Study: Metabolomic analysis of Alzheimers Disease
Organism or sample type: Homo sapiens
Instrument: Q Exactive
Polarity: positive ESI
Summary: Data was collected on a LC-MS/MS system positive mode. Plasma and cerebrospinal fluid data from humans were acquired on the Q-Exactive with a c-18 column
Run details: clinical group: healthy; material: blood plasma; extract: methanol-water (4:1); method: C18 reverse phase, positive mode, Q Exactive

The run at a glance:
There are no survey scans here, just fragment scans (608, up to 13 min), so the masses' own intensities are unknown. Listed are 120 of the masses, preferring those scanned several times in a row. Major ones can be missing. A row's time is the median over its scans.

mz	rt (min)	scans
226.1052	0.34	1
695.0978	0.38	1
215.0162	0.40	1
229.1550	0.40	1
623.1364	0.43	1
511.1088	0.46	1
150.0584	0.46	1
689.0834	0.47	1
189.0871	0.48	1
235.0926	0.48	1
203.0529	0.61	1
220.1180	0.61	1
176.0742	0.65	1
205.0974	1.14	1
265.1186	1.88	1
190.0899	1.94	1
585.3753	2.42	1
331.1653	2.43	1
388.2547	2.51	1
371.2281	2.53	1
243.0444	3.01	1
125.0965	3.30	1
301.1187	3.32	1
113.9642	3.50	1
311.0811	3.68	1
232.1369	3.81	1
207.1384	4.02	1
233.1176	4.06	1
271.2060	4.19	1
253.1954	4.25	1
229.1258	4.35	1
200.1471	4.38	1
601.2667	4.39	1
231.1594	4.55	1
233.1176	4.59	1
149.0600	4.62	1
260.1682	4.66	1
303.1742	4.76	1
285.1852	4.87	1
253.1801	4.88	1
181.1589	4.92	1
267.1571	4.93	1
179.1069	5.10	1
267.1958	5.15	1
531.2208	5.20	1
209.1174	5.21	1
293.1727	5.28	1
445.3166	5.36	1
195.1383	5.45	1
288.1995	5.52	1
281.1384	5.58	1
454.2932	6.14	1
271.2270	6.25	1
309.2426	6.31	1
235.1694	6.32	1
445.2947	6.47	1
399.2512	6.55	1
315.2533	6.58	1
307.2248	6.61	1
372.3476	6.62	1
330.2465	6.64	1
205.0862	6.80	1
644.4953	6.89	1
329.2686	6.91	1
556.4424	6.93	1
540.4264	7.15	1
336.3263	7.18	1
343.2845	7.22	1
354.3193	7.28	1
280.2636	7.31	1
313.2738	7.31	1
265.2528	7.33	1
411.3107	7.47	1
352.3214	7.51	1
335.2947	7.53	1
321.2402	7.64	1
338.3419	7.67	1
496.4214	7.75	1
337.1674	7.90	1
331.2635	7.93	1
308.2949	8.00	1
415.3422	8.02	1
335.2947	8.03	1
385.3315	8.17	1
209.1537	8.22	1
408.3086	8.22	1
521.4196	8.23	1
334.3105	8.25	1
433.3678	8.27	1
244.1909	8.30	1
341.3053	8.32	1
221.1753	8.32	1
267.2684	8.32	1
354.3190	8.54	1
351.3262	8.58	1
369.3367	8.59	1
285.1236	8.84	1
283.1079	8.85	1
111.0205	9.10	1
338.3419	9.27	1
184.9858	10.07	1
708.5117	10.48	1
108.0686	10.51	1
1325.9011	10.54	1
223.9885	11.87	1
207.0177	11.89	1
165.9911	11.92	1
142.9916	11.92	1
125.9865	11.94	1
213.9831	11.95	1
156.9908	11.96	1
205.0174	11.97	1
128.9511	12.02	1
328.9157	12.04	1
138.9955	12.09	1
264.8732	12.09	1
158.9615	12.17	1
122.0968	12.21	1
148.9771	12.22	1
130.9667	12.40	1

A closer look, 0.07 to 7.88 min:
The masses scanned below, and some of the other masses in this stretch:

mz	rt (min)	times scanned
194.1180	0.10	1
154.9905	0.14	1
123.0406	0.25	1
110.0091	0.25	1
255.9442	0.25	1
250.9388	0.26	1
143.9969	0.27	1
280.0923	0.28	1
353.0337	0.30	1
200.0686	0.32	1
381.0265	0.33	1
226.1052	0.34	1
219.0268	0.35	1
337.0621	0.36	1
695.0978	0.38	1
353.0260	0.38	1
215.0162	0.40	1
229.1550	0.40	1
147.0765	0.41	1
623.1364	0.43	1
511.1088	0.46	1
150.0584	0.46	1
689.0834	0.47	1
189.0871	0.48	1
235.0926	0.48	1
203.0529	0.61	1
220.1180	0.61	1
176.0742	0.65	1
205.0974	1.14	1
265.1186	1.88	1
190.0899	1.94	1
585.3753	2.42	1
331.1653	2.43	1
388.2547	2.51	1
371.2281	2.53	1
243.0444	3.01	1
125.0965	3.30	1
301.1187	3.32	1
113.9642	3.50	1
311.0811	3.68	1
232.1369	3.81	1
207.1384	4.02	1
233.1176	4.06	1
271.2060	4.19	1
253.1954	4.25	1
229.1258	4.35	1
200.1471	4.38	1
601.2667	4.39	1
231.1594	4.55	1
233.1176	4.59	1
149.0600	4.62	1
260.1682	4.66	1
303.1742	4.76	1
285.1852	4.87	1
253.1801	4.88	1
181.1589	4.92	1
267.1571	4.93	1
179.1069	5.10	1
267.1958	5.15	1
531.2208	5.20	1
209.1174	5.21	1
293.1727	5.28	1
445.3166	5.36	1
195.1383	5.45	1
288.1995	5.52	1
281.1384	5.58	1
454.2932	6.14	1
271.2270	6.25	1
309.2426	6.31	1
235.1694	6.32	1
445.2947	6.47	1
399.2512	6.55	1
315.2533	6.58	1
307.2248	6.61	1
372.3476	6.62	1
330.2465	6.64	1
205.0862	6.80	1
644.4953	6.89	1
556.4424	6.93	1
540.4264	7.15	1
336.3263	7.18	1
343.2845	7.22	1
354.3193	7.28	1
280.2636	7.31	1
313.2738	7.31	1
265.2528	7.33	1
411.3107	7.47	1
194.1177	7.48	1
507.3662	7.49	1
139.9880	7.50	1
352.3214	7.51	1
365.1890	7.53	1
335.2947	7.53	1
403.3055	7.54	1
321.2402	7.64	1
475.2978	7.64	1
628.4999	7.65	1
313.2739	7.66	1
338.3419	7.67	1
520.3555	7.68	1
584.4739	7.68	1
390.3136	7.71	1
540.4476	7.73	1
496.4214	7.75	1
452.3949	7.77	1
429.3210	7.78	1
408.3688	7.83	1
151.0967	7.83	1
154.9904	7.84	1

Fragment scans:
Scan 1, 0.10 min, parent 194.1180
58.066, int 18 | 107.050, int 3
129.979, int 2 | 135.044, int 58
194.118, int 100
Tentatively (4-carboxyphenyl)methyl-trimethylazanium, C[N+](C)(C)Cc1ccc(C(=O)O)cc1 (C11H16NO2, [M]+). Estimated probability 0.58.
Peaks: 194.118 precursor; 135.044 C8H7O2+; 107.050 C7H7O+; 58.066 C3H8N+
Candidates for C11H16NO2 [M]+, with the chance of each: (4-carboxyphenyl)methyl-trimethylazanium, C[N+](C)(C)Cc1ccc(C(=O)O)cc1, p=0.58; (3-carboxyphenyl)methyl-trimethylazanium, C[N+](C)(C)Cc1cccc(C(=O)O)c1, p=0.06; other, p=0.36

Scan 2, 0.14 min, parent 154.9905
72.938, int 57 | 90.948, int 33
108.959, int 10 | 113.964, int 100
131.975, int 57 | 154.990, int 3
Likely inorganic or metal-containing ion. Estimated probability 0.80.

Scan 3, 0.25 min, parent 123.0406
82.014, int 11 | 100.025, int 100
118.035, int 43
Reads as magnesium adduct ion (MgC4H7N2O+). Estimated probability 0.89.

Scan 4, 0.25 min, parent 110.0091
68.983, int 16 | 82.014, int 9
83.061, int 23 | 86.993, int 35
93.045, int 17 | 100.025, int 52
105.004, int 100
Reads as magnesium adduct ion (MgC3H4NO2+). Estimated probability 0.80.

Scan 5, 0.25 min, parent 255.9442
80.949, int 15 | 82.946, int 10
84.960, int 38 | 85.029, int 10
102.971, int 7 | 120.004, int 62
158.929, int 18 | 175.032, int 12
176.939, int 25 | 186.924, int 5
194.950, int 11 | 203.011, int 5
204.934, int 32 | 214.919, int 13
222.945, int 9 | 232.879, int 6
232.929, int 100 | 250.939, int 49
Likely inorganic or metal-containing ion. Estimated probability 0.80.

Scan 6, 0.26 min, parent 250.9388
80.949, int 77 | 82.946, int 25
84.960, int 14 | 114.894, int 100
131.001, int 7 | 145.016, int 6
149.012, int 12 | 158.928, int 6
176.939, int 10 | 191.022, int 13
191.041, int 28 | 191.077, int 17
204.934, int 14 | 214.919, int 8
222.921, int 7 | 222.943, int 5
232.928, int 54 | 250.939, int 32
Likely inorganic or metal-containing ion. Estimated probability 0.80.

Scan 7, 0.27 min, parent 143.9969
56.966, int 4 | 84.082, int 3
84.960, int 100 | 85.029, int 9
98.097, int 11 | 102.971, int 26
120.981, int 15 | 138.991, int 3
Likely inorganic or metal-containing ion. Estimated probability 0.80.

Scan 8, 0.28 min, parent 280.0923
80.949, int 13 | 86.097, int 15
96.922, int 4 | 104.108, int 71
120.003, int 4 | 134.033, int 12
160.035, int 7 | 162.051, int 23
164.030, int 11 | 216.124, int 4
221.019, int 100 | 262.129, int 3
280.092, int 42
[M+Na]+ of C8H20NO6P, probably Glycero-3-phosphocholine, C[N+](C)(C)CCOP(=O)([O-])OCC(O)CO. Estimated probability 0.83. Class: Glycerophospholipids.
Peaks: 280.092 precursor; 221.019 C5H11NaO6P+; 104.108 C5H14NO+ choline; 86.097 C5H12N+
Candidates for C8H20NO6P [M+Na]+, with the chance of each: Glycero-3-phosphocholine, C[N+](C)(C)CCOP(=O)([O-])OCC(O)CO, p=0.83; beta-glycerylphosphocholine, C[N+](C)(C)CCOP(=O)([O-])OC(CO)CO, p=0.03; other, p=0.14

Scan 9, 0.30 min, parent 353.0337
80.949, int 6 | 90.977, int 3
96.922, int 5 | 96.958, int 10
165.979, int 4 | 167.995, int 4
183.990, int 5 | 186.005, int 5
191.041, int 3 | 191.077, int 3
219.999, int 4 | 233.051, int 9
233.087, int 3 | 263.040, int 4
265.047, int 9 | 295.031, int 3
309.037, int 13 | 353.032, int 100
Likely metal adduct ion. Estimated probability 0.55.

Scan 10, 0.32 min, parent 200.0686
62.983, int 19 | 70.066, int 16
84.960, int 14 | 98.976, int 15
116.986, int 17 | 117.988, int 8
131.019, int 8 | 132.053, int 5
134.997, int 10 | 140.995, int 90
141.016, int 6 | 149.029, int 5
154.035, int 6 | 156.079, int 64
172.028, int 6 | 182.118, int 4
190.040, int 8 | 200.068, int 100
C7H15KNO3+; most likely C7H15NO3 as [M+K]+. No structure assigned. This ion alone may not settle the call. Estimated probability 0.84.
Peaks: 200.068 precursor; 156.079 C6H15KNO+; 140.995 C4H6KO3+; 70.066 C4H8N+

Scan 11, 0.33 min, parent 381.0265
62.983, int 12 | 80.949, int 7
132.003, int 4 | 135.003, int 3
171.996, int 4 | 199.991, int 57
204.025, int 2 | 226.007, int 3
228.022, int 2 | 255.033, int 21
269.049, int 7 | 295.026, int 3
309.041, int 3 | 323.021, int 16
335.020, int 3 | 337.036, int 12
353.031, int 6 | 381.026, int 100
Best ion formula, uncertain: C14H10ClF4N2O4+.

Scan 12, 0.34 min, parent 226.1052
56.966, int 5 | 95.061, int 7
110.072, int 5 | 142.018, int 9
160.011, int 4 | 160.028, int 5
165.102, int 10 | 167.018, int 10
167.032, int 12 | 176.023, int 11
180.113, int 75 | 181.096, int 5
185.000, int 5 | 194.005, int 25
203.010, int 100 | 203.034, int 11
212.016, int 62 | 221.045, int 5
Ion formula C9H17NNaO4+; adduct and structure open. This ion alone may not settle the call.

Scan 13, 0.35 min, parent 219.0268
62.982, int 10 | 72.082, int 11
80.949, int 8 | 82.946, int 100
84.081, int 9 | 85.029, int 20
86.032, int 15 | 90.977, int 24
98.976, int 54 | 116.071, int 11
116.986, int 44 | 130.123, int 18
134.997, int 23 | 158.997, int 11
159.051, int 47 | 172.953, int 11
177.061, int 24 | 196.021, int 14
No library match. Formula: undetermined. Fragments with one fitting formula: 85.029 C4H5O2+.

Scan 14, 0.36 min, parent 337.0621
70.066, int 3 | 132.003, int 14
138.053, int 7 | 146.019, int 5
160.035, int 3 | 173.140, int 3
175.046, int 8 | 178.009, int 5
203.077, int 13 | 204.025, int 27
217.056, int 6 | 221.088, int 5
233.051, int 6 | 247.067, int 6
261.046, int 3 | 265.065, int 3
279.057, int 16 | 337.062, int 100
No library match. Ranked ion formulas (unconfirmed): C16H14N2NaO3S+, score 0.10. Fragments with one fitting formula: 70.066 C4H8N+.

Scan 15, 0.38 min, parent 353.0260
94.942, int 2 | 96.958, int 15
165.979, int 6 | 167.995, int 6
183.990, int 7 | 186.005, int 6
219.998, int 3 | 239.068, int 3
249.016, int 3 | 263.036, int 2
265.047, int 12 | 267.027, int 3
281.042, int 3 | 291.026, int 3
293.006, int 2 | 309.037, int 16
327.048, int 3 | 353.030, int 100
Reads as calcium adduct ion (CaC10H14N2O8Na+). Estimated probability 0.81.

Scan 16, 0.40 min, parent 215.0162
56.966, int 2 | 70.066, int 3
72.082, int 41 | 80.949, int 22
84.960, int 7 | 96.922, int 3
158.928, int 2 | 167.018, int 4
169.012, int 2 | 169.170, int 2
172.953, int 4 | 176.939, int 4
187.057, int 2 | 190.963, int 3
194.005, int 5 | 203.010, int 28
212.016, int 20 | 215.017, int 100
Best ion formula, uncertain: C6H8NaO7+. A better scan would help confirm this. Some main peaks are unassigned, so the spectrum may be mixed.

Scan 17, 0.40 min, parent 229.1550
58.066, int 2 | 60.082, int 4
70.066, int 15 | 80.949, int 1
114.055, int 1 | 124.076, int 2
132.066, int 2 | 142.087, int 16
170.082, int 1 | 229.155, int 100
[M]+ of C11H21N2O3, probably Tmap, CC(C(=O)N1CCCC1C(=O)[O-])[N+](C)(C)C. Estimated probability 0.70. Class: Carboxylic acids and derivatives.
Peaks: 229.155 precursor; 170.082 C8H12NO3+; 142.087 C7H12NO2+; 132.066 C5H10NO3+; 124.076 C7H10NO+; 114.055 C5H8NO2+; 70.066 C4H8N+ pyrrolinium (proline/pyrrolidine immonium); 60.082 C3H10N+ protonated trimethylamine; 58.066 C3H8N+
Candidates for C11H20N2O3 [M]+, with the chance of each: Tmap, CC(C(=O)N1CCCC1C(=O)[O-])[N+](C)(C)C, p=0.70; other, p=0.30

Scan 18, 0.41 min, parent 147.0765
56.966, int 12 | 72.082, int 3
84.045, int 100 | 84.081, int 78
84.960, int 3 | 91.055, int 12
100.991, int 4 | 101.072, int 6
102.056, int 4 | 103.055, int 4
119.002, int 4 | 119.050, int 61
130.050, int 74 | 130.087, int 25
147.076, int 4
[M+H]+ of C5H10N2O3, probably Glutamine, NC(=O)CCC(N)C(=O)O.

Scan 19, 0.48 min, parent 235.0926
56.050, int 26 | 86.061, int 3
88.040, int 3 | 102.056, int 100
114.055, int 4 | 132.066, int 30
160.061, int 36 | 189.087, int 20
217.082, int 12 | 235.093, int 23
[M+H]+ of C8H14N2O6, probably Ethylenediaminetriacetic acid, O=C(O)CNCCN(CC(=O)O)CC(=O)O. Estimated probability 0.71. Class: Carboxylic acids and derivatives.
Peaks: 235.093 precursor; 217.082 C8H13N2O5+; 189.087 C7H13N2O4+; 160.061 C6H10NO4+; 132.066 C5H10NO3+; 102.056 C4H8NO2+; 56.050 C3H6N+
Candidates for C8H14N2O6 [M+H]+, with the chance of each: Ethylenediaminetriacetic acid, O=C(O)CNCCN(CC(=O)O)CC(=O)O, p=0.71; other, p=0.29

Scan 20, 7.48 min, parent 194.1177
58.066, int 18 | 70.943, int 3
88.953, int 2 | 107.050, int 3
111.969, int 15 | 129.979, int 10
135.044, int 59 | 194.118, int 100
Tentatively (4-carboxyphenyl)methyl-trimethylazanium, C[N+](C)(C)Cc1ccc(C(=O)O)cc1 (C11H16NO2, [M]+). Estimated probability 0.58.
Peaks: 194.118 precursor; 135.044 C8H7O2+; 107.050 C7H7O+; 58.066 C3H8N+
Candidates for C11H16NO2 [M]+, with the chance of each: (4-carboxyphenyl)methyl-trimethylazanium, C[N+](C)(C)Cc1ccc(C(=O)O)cc1, p=0.58; (3-carboxyphenyl)methyl-trimethylazanium, C[N+](C)(C)Cc1cccc(C(=O)O)c1, p=0.06; other, p=0.36

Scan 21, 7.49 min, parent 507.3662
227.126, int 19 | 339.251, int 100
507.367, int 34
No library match. Ranked ion formulas (unconfirmed): C28H52NaO6+, score 0.23.

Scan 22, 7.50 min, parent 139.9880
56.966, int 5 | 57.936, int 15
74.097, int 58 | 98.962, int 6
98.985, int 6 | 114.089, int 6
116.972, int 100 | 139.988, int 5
Likely inorganic or metal-containing ion. Estimated probability 0.80.

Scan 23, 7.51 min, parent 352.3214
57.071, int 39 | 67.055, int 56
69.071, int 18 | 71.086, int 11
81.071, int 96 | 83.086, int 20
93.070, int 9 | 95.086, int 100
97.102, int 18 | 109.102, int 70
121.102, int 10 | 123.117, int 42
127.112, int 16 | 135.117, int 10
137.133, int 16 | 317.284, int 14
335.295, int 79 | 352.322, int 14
Tentatively the lipid FA 22:3 (C22H38O2, [M+NH4]+). Estimated probability 0.51.
Peaks: 352.322 precursor; 335.295 C22H39O2+; 137.133 C10H17+; 135.117 C10H15+; 127.112 C8H15O+; 123.117 C9H15+; 121.102 C9H13+; 109.102 C8H13+; 97.102 C7H13+; 95.086 C7H11+; 93.070 C7H9+; 83.086 C6H11+; 81.071 C6H9+; 71.086 C5H11+; 69.071 C5H9+; 67.055 C5H7+; 57.071 C4H9+

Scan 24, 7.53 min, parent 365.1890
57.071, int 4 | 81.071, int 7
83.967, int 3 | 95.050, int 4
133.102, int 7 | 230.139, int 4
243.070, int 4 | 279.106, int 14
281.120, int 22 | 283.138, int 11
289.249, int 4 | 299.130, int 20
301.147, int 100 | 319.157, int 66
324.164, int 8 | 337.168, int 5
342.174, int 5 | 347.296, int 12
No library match. Formula: undetermined. Fragments with one fitting formula: 133.102 C10H13+, 81.071 C6H9+.

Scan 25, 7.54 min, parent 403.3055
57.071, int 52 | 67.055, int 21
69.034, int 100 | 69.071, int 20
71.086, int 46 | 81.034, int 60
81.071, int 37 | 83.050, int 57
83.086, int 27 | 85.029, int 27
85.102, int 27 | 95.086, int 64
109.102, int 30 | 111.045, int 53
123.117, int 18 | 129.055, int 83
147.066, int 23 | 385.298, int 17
[M+H]+ of C22H42O6; a weak lead is Span 40, CCCCCCCCCCCCCCCC(=O)OCC(O)C1OCC(O)C1O or something close to it. Estimated probability 0.66. Class: Fatty Acyls.
Peaks: 147.066 C6H11O4+; 129.055 C6H9O3+; 123.117 C9H15+; 111.045 C6H7O2+; 109.102 C8H13+; 95.086 C7H11+; 85.102 C6H13+; 85.029 C4H5O2+; 83.086 C6H11+; 83.050 C5H7O+; 81.071 C6H9+; 81.034 C5H5O+; 71.086 C5H11+; 69.071 C5H9+; 69.034 C4H5O+; 67.055 C5H7+; 57.071 C4H9+

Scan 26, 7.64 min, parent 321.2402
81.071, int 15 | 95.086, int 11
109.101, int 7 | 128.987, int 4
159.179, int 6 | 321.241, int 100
Best ion formula, uncertain: C18H34NaO3+. Estimated probability 0.60.
Peaks: 321.241 precursor; 109.101 C8H13+; 95.086 C7H11+; 81.071 C6H9+
Candidates for C18H34O3 [M+Na]+, with the chance of each: FA 18:1+1O, CCCCCCCCC1OC1CCCCCCCC(=O)O, p=0.32; 12-Oxooctadecanoic acid, CCCCCCC(=O)CCCCCCCCCCC(=O)O, p=0.08; 10-Oxooctadecanoic acid, CCCCCCCCC(=O)CCCCCCCCC(=O)O, p=0.05; other, p=0.55

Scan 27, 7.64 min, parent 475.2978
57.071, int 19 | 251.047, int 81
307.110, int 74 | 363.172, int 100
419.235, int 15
Ion formula C28H44O4P+; adduct and structure open.

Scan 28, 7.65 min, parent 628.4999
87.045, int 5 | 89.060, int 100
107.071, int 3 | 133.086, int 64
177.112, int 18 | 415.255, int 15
[M+NH4]+ of C32H66O10; a weak lead is CCCCCCCCCCCCCCOCCOCCOCCOCCOCCOCCOCCOCCOCCO or something close to it. Estimated probability 0.66. Class: Organooxygen compounds.
Peaks: 415.255 C18H39O10+; 177.112 C8H17O4+; 133.086 C6H13O3+; 89.060 C4H9O2+; 87.045 C4H7O2+

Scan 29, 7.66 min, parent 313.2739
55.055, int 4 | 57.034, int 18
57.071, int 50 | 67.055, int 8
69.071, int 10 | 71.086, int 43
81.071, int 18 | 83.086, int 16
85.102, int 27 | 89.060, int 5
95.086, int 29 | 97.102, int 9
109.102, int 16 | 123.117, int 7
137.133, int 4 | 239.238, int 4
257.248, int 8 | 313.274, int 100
Probably MG 16:0, C19H38O4, as [M+H-H2O]+. Estimated probability 0.84.
Peaks: 313.274 precursor; 257.248 C16H33O2+; 239.238 C16H31O+; 137.133 C10H17+; 123.117 C9H15+; 109.102 C8H13+; 97.102 C7H13+; 95.086 C7H11+; 85.102 C6H13+; 83.086 C6H11+; 81.071 C6H9+; 71.086 C5H11+; 69.071 C5H9+; 67.055 C5H7+; 57.071 C4H9+; 57.034 C3H5O+; 55.055 C4H7+

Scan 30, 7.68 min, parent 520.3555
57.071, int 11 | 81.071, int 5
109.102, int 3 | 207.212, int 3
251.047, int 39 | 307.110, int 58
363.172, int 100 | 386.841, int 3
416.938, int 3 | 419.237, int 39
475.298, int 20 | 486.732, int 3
Tentatively bis(2,4-ditert-butylphenyl) ethyl phosphate, CCOP(=O)(Oc1ccc(C(C)(C)C)cc1C(C)(C)C)Oc1ccc(C(C)(C)C)cc1C(C)(C)C (C30H47O4P, [M+NH4]+). Estimated probability 0.64.
Peaks: 475.298 C28H44O4P+; 419.237 C24H36O4P+; 363.172 C20H28O4P+; 307.110 C16H20O4P+; 251.047 C12H12O4P+; 81.071 C6H9+; 57.071 C4H9+
Candidates for C30H47O4P [M+NH4]+, with the chance of each: bis(2,4-ditert-butylphenyl) ethyl phosphate, CCOP(=O)(Oc1ccc(C(C)(C)C)cc1C(C)(C)C)Oc1ccc(C(C)(C)C)cc1C(C)(C)C, p=0.64; other, p=0.36

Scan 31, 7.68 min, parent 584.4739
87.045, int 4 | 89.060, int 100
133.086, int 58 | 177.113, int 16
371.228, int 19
[M+NH4]+ of C30H62O9; a weak lead is CCCCCCCCCCCCCCOCCOCCOCCOCCOCCOCCOCCOCCO or something close to it. Estimated probability 0.60. Class: Organooxygen compounds.
Peaks: 371.228 C16H35O9+; 177.113 C8H17O4+; 133.086 C6H13O3+; 89.060 C4H9O2+

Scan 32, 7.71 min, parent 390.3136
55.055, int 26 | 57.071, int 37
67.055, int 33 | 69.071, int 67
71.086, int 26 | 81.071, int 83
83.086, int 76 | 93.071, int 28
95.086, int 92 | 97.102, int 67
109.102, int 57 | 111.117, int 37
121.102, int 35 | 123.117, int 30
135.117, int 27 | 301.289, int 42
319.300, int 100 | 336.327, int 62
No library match. Formula: undetermined. Fragments with one fitting formula: 135.117 C10H15+, 123.117 C9H15+, 121.102 C9H13+, 111.117 C8H15+, 109.102 C8H13+, 97.102 C7H13+, 95.086 C7H11+, 93.071 C7H9+, 83.086 C6H11+, 81.071 C6H9+, 69.071 C5H9+, 67.055 C5H7+.

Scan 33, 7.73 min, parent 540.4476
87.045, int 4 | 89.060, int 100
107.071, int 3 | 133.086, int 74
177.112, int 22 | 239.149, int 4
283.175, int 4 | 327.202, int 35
[M+NH4]+ of C28H58O8; a weak lead is CCCCCCCCCCCCCCOCCOCCOCCOCCOCCOCCOCCO or something close to it. Estimated probability 0.61. Class: Organooxygen compounds.
Peaks: 327.202 C14H31O8+; 239.149 C10H23O6+

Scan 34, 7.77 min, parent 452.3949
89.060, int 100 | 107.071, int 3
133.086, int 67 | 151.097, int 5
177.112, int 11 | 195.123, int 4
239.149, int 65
[M+NH4]+ of C24H50O6; probably CCCCCCCCCCCCCCOCCOCCOCCOCCOCCO or a near isomer. Estimated probability 0.75. Class: Organooxygen compounds.
Peaks: 239.149 C10H23O6+; 195.123 C8H19O5+; 151.097 C6H15O4+

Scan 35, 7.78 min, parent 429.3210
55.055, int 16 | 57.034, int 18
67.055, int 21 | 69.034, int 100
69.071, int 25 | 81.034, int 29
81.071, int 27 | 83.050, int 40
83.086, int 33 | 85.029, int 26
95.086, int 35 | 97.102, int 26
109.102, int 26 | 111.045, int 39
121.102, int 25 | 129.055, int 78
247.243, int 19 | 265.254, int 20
[M+H]+ of C24H44O6; a weak lead is Sorbitan monooleate, CCCCCCCCC=CCCCCCCCC(=O)OCC(O)C1OCC(O)C1O or something close to it. Estimated probability 0.53. Class: Fatty Acyls.
Peaks: 265.254 C18H33O+; 247.243 C18H31+; 129.055 C6H9O3+; 121.102 C9H13+; 111.045 C6H7O2+; 109.102 C8H13+; 97.102 C7H13+; 95.086 C7H11+; 85.029 C4H5O2+; 83.086 C6H11+; 83.050 C5H7O+; 81.071 C6H9+; 81.034 C5H5O+; 69.071 C5H9+; 69.034 C4H5O+; 67.055 C5H7+; 57.034 C3H5O+; 55.055 C4H7+

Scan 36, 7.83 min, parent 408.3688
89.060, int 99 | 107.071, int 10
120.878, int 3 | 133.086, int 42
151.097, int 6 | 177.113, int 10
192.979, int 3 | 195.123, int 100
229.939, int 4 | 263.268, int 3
[M+NH4]+ of C22H46O5; a weak lead is 2-[2-[2-(2-tetradecoxyethoxy)ethoxy]ethoxy]ethanol, CCCCCCCCCCCCCCOCCOCCOCCOCCO or something close to it. Estimated probability 0.64. Class: Organooxygen compounds.
Peaks: 195.123 C8H19O5+; 151.097 C6H15O4+; 107.071 C4H11O3+

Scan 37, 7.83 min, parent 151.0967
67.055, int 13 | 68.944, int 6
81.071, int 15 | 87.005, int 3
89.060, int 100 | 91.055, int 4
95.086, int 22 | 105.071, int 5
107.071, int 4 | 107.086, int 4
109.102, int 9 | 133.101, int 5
[M+H]+ of C6H14O4, probably Triethylene glycol, OCCOCCOCCO. Estimated probability 0.78. Class: Organooxygen compounds.
Peaks: 107.071 C4H11O3+; 89.060 C4H9O2+; 67.055 C5H7+
Candidates for C6H14O4 [M+H]+, with the chance of each: Triethylene glycol, OCCOCCOCCO, p=0.78; other, p=0.22

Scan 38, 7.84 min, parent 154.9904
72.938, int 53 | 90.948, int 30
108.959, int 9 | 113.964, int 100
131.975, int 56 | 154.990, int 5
Likely inorganic or metal-containing ion. Estimated probability 0.80.

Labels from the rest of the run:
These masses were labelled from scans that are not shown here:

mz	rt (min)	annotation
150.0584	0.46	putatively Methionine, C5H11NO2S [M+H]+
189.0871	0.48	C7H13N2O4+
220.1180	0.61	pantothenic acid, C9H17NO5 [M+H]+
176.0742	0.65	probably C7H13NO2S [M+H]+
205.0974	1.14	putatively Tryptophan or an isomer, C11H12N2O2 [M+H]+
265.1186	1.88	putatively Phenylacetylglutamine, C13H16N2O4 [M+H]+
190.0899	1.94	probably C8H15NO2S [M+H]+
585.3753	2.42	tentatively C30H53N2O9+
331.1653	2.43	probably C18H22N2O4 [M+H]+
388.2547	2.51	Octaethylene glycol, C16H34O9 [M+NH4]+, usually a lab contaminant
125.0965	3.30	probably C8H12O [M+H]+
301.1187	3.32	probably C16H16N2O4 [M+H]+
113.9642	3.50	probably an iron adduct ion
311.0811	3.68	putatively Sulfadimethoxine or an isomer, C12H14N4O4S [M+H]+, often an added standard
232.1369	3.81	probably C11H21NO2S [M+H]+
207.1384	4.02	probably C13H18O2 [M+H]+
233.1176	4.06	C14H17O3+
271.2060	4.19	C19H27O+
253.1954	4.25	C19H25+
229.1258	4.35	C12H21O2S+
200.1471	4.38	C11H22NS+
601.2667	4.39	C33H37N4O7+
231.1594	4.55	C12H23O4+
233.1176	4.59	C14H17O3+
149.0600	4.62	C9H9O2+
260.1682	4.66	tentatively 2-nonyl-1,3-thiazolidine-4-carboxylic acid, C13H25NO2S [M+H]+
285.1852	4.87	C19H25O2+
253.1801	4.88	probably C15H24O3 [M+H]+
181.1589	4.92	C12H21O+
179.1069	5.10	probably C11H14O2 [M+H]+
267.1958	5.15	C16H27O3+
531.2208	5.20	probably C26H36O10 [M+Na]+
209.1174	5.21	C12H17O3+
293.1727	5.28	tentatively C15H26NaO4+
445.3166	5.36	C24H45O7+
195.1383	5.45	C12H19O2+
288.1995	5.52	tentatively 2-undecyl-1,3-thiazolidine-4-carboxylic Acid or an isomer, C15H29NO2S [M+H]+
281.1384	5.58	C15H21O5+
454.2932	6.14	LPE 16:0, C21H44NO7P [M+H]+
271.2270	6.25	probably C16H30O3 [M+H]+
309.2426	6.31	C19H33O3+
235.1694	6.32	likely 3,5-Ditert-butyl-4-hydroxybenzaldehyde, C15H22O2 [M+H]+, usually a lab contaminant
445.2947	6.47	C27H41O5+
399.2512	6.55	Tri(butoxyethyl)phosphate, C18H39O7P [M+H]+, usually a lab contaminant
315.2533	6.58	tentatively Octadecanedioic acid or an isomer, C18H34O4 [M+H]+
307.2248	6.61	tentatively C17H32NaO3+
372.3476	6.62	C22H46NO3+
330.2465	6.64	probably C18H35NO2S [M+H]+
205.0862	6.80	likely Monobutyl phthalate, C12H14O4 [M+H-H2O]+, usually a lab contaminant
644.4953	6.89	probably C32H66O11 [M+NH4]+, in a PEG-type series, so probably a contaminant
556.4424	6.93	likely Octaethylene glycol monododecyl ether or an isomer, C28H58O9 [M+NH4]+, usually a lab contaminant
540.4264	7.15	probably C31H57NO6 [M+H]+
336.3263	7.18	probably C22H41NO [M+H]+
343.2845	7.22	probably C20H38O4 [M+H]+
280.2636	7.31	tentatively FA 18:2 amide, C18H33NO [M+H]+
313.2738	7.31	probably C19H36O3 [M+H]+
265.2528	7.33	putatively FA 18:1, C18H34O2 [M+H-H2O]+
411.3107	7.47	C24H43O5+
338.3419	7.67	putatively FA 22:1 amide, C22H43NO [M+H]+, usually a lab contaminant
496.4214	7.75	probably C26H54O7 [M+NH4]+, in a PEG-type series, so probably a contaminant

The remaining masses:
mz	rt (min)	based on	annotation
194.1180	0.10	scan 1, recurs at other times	tentatively (4-carboxyphenyl)methyl-trimethylazanium, C11H16NO2 [M]+, usually a lab contaminant (perhaps background, or a peak's tail)
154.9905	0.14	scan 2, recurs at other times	probably an inorganic or metal-containing ion (perhaps background, or a peak's tail)
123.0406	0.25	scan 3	probably a magnesium adduct ion
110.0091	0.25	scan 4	probably a magnesium adduct ion
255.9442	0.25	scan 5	probably an inorganic or metal-containing ion
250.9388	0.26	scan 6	probably an inorganic or metal-containing ion
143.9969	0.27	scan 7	probably an inorganic or metal-containing ion
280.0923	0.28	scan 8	likely Glycero-3-phosphocholine, C8H20NO6P [M+Na]+
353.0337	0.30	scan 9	probably a metal adduct ion
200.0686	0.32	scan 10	probably C7H15NO3 [M+K]+
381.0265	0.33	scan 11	tentatively C14H10ClF4N2O4+
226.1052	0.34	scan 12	probably C9H17NNaO4+
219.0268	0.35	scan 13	unlabelled
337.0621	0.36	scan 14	unlabelled
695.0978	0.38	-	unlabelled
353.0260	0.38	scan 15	probably a calcium adduct ion
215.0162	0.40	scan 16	tentatively C6H8NaO7+ (the spectrum may be mixed)
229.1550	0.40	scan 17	likely Tmap, C11H21N2O3 [M]+
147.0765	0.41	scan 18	likely Glutamine, C5H10N2O3 [M+H]+
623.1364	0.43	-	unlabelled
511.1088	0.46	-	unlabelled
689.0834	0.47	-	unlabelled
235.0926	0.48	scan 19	likely Ethylenediaminetriacetic acid, C8H14N2O6 [M+H]+
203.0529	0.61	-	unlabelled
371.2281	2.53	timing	probably [M+H]+ of the molecule that gives 388.2547 (Octaethylene glycol), usually a lab contaminant
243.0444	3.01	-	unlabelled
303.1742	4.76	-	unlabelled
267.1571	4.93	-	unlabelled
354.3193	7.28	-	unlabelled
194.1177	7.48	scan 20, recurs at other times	tentatively (4-carboxyphenyl)methyl-trimethylazanium, C11H16NO2 [M]+, usually a lab contaminant (perhaps background, or a peak's tail)
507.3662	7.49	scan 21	unlabelled
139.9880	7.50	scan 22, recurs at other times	probably an inorganic or metal-containing ion (perhaps background, or a peak's tail)
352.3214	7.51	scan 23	tentatively FA 22:3, C22H38O2 [M+NH4]+
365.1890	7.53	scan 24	unlabelled
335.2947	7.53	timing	probably [M+H]+ of the molecule that gives 352.3214 (tentatively FA 22:3)
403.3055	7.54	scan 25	tentatively Span 40 or an isomer, C22H42O6 [M+H]+, usually a lab contaminant
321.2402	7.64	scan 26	tentatively C18H34NaO3+
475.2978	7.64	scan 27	probably C28H44O4P+
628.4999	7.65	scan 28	tentatively CCCCCCCCCCCCCCOCCOCCOCCOCCOCCOCCOCCOCCOCCO or an isomer, C32H66O10 [M+NH4]+, usually a lab contaminant
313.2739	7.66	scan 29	likely MG 16:0, C19H38O4 [M+H-H2O]+
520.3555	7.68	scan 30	tentatively bis(2,4-ditert-butylphenyl) ethyl phosphate, C30H47O4P [M+NH4]+, usually a lab contaminant
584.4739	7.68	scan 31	tentatively CCCCCCCCCCCCCCOCCOCCOCCOCCOCCOCCOCCOCCO or an isomer, C30H62O9 [M+NH4]+, usually a lab contaminant
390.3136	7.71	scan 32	unlabelled
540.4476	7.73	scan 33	tentatively CCCCCCCCCCCCCCOCCOCCOCCOCCOCCOCCOCCO or an isomer, C28H58O8 [M+NH4]+, usually a lab contaminant
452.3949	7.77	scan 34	likely CCCCCCCCCCCCCCOCCOCCOCCOCCOCCO or an isomer, C24H50O6 [M+NH4]+, usually a lab contaminant
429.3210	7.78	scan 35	tentatively Sorbitan monooleate or an isomer, C24H44O6 [M+H]+, usually a lab contaminant
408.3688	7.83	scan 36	tentatively 2-[2-[2-(2-tetradecoxyethoxy)ethoxy]ethoxy]ethanol or an isomer, C22H46O5 [M+NH4]+, usually a lab contaminant
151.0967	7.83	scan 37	likely Triethylene glycol, C6H14O4 [M+H]+, usually a lab contaminant
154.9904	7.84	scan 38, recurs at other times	probably an inorganic or metal-containing ion (perhaps background, or a peak's tail)

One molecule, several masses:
- At 2.51 min, 2 masses probably come from one molecule, Octaethylene glycol (C16H34O9), usually a lab contaminant: 388.2547 [M+NH4]+ and 371.2281 [M+H]+.
- At 7.51 min, 2 masses probably come from one molecule, tentatively FA 22:3 (C22H38O2): 352.3214 [M+NH4]+ and 335.2947 [M+H]+.